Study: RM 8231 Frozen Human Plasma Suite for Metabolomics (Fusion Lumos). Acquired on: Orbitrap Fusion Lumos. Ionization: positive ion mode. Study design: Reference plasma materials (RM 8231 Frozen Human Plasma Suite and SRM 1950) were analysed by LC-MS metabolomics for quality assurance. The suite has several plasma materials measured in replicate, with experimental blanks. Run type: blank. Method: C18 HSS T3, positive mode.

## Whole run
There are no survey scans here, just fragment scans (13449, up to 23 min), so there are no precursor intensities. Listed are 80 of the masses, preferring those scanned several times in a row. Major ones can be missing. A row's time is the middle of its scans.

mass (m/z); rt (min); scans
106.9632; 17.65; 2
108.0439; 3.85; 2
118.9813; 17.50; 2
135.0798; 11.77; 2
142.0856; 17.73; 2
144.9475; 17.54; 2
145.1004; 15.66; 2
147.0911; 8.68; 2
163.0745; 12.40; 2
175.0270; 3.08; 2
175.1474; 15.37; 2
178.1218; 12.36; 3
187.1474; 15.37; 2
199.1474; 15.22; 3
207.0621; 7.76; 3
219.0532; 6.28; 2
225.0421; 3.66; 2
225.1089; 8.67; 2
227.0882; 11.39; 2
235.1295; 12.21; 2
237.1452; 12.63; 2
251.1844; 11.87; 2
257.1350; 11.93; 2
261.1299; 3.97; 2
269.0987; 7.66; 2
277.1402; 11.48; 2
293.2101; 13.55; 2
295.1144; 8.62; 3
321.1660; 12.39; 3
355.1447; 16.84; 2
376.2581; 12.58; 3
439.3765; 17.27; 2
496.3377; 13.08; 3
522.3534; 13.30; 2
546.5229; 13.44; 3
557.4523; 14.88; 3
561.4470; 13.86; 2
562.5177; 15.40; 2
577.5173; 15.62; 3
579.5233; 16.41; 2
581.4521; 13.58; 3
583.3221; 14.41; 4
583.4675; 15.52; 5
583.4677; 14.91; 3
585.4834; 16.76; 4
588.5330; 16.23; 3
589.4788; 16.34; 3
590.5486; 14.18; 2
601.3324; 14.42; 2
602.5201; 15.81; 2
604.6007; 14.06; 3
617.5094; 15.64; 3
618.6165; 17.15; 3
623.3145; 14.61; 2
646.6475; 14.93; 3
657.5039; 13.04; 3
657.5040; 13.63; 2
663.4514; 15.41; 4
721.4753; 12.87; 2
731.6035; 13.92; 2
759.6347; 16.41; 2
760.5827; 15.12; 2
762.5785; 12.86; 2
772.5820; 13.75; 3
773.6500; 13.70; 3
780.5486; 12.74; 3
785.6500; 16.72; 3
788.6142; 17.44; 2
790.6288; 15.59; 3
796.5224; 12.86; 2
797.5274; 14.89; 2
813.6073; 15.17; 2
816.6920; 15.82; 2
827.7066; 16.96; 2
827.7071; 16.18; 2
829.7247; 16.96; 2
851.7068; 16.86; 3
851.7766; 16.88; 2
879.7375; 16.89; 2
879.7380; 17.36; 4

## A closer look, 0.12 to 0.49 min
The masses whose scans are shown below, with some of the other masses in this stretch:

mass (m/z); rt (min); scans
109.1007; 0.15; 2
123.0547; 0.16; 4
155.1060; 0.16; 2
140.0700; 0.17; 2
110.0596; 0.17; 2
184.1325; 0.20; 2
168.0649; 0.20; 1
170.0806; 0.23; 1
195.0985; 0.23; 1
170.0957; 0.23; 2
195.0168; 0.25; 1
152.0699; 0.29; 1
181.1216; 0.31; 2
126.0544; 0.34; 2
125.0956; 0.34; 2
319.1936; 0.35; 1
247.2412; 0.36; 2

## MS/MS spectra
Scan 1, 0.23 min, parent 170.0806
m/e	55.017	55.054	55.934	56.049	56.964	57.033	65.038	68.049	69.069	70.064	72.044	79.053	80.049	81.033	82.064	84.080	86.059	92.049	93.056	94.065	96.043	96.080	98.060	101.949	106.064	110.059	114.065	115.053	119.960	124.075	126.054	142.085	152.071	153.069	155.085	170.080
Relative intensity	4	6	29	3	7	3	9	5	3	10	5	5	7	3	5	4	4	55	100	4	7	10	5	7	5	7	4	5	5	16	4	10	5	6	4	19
Fragments: 124.075 C7H10NO+, 92.049 C6H6N+. Likely formula C8H11NO3 ([M+H]+, ion C8H12NO3+). (p = 0.71).
Ranked candidates for C8H11NO3 [M+H]+: pyridoxine, Cc1ncc(CO)c(CO)c1O 0.12; 2-hydroxy-1-[1-(2-hydroxyethyl)pyrrol-2-yl]ethanone, O=C(CO)c1cccn1CCO 0.06; 7-(hydroxymethyl)-2,3-dihydro-1H-pyrrolizine-1,2-diol, OCc1ccn2c1C(O)C(O)C2 0.04; something else 0.78

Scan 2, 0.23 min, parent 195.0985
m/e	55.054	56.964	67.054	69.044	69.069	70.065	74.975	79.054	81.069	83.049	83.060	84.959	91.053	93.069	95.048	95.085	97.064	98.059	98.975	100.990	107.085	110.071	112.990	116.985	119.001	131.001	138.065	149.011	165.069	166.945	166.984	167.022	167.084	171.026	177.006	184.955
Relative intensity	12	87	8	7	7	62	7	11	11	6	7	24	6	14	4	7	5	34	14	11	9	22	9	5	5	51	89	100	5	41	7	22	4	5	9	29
Small ions: 138.065 C6H8N3O+, 110.071 C5H8N3+, 81.069 C6H9+, 70.065 C4H8N+, 55.054 C4H7+. Often a marker: 110.071 (histidine immonium), 70.065 (proline immonium); isomers are possible.

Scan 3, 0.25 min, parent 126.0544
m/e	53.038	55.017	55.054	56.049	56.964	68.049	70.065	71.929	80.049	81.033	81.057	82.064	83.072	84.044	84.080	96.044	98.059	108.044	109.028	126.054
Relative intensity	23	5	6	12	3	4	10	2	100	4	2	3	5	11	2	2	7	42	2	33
Ion formula C6H8NO2+; adduct and structure open. (p = 1.00)

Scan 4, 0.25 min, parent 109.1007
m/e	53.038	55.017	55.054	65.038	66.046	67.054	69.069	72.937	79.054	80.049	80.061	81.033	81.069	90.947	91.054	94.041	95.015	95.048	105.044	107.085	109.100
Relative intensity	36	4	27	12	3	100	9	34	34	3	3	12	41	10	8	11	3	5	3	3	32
Ion formula C8H13+; adduct and structure open. (p = 0.99)

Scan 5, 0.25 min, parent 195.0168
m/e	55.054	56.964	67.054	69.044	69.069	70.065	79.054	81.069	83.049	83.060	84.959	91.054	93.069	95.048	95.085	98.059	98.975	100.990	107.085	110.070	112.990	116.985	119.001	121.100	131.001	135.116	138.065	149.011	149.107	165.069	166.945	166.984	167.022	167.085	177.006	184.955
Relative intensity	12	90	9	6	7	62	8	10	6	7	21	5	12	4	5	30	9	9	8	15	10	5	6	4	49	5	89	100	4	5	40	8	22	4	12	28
Neutral losses: H2O to 177.006, CO to 167.022, CH2O2 to 149.011, CH2O2 + H2O to 131.001. Small ions: 83.060 C4H7N2+, 69.044 C3H5N2+.

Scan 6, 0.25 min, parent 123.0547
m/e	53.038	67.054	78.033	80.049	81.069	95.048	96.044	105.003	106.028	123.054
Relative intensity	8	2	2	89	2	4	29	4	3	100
Nicotinamide, C6H6N2O, [M+H]+, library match (level 2). SMILES C(N)(=O)c1cccnc1

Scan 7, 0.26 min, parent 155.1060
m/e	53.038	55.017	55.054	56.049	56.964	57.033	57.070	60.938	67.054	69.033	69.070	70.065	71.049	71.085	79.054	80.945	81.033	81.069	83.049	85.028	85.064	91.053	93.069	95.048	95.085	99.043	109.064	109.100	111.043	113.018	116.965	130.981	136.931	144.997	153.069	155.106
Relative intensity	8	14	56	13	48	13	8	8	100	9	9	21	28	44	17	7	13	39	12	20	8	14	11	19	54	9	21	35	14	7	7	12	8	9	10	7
Neutral losses: CH2O2 to 109.100, C2H6O to 109.064, C2H4O2 to 95.085. Small ions: 95.085 C7H11+, 81.069 C6H9+, 71.085 C5H11+, 67.054 C5H7+, 55.054 C4H7+.

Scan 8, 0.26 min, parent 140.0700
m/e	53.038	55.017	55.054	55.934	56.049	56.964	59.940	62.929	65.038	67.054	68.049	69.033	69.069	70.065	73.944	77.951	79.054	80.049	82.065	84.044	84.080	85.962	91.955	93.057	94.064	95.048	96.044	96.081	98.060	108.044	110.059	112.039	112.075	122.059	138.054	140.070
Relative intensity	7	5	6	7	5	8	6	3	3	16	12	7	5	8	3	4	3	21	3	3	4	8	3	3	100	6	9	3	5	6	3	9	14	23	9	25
Ion formula C7H10NO2+; adduct and structure open. (p = 1.00).
Ranked candidates: deferiprone, Cc1c(O)c(=O)ccn1C as [M+H]+ 0.07; 5-(hydroxymethyl)-1-methylpyrrole-2-carbaldehyde, Cn1c(C=O)ccc1CO as [M+H]+ 0.06; 1,4-dimethylpyridin-1-ium-2,3-diol, Cc1cc[n+](C)c(O)c1O as [M+H]+ 0.03; something else 0.84

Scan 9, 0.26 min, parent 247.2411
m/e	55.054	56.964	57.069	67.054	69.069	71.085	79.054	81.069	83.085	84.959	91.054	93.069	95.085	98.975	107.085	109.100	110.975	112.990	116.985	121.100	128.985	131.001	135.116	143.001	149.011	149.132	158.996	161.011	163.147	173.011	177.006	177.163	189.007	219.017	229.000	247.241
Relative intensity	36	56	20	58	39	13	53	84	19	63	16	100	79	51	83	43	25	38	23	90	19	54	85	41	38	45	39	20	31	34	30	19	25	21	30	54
Ion formula C18H31+; adduct and structure open. May be an in-source fragment. (p = 0.99)

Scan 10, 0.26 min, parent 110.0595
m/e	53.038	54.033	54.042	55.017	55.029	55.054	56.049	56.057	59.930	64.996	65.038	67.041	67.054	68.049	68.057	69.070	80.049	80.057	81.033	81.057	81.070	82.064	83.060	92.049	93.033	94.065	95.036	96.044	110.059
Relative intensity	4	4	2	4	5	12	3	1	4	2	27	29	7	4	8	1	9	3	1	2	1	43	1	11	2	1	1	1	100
Assigned ions: 92.049 C6H6N+, 82.064 C5H8N+, 65.038 C5H5+, 55.054 C4H7+. Ion formula C6H8NO+; adduct and structure open. May be an in-source fragment. (p = 1.00)

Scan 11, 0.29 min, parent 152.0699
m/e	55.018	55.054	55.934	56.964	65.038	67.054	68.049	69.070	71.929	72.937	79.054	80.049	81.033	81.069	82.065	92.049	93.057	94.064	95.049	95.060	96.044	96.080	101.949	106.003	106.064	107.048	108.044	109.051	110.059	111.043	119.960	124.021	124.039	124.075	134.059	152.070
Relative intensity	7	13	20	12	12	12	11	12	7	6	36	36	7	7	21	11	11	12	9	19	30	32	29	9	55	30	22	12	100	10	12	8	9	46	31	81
Fragment formulas: 124.075 C7H10NO+, 110.059 C6H8NO+, 106.064 C7H8N+, 96.080 C6H10N+, 80.049 C5H6N+, 79.054 C6H7+. Ion formula C8H10NO2+; adduct and structure open. (p = 1.00).
Ranked candidates for C8H11NO3 [M+H-H2O]+: 1-(2-hydroxyethyl)-5-(hydroxymethyl)pyrrole-2-carbaldehyde, O=Cc1ccc(CO)n1CCO 0.15; something else 0.85

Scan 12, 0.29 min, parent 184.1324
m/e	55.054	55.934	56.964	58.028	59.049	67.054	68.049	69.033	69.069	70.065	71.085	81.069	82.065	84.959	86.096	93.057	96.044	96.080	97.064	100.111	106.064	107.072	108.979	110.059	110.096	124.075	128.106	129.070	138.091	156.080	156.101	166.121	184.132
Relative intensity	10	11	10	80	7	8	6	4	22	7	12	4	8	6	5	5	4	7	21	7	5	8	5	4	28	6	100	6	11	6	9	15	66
Ion formula C10H18NO2+; adduct and structure open. (p = 1.00)

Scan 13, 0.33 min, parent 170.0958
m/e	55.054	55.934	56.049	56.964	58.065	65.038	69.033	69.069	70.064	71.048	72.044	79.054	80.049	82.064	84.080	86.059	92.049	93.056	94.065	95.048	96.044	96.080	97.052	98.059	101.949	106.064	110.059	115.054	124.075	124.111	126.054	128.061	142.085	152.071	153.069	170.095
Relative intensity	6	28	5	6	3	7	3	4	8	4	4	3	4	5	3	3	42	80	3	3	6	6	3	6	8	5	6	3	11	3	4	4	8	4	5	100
Assigned product ions: 106.064 C7H8N+, 92.049 C6H6N+, 82.064 C5H8N+, 70.064 C4H8N+, 65.038 C5H5+, 55.054 C4H7+. Ion formula C12H12N+; adduct and structure open. (p = 1.00)

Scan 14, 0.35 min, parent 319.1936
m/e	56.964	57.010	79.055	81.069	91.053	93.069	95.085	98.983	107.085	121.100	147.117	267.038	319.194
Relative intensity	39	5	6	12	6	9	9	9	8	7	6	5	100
Small ions: 121.100 C9H13+, 107.085 C8H11+, 95.085 C7H11+, 93.069 C7H9+, 81.069 C6H9+.

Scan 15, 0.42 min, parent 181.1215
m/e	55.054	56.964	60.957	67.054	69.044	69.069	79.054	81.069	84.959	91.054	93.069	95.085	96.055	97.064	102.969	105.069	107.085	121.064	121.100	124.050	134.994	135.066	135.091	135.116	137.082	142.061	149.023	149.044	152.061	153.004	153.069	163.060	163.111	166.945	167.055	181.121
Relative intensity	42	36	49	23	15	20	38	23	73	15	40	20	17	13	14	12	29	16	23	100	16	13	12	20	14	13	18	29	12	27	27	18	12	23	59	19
Neutral losses: H2O to 163.111, CH2O2 to 135.116, C2H4O2 to 121.100. Tentative composition C11H17O2+. This spectrum alone may not be enough to confirm it.

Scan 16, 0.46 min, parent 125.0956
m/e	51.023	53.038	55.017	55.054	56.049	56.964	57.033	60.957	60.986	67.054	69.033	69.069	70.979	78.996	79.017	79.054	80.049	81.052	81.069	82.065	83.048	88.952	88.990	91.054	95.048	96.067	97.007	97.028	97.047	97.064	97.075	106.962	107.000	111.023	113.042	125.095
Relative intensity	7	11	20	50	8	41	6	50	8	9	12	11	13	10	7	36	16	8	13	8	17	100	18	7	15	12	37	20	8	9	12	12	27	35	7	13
Neutral losses: C3H6 to 83.048, C2H6O to 79.054, C4H8 to 69.033. Tentative composition C8H13O+. Some main peaks are unassigned, so the spectrum may be mixed.

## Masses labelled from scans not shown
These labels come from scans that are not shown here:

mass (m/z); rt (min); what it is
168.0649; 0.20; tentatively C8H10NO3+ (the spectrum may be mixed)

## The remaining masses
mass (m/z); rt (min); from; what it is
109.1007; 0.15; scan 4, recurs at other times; C8H13+ (perhaps background, or a peak's tail)
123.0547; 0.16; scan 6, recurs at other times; putatively Nicotinamide, C6H6N2O [M+H]+ (perhaps background, or a peak's tail)
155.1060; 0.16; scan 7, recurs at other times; unknown (perhaps background, or a peak's tail)
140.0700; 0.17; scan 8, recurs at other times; C7H10NO2+ (perhaps background, or a peak's tail)
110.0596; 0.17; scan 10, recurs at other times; C6H8NO+ (perhaps background, or a peak's tail)
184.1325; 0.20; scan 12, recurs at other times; C10H18NO2+ (perhaps background, or a peak's tail)
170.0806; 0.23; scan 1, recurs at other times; probably C8H11NO3 [M+H]+ (perhaps background, or a peak's tail)
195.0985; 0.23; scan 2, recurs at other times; unknown (perhaps background, or a peak's tail)
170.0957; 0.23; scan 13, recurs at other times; C12H12N+ (perhaps background, or a peak's tail)
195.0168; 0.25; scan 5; unknown
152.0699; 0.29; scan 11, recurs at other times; C8H10NO2+ (perhaps background, or a peak's tail)
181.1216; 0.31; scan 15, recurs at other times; tentatively C11H17O2+ (perhaps background, or a peak's tail)
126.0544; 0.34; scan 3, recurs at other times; C6H8NO2+ (perhaps background, or a peak's tail)
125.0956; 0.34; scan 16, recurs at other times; tentatively C8H13O+ (the spectrum may be mixed) (perhaps background, or a peak's tail)
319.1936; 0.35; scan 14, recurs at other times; unknown (perhaps background, or a peak's tail)
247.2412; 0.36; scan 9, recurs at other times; C18H31+ (perhaps background, or a peak's tail)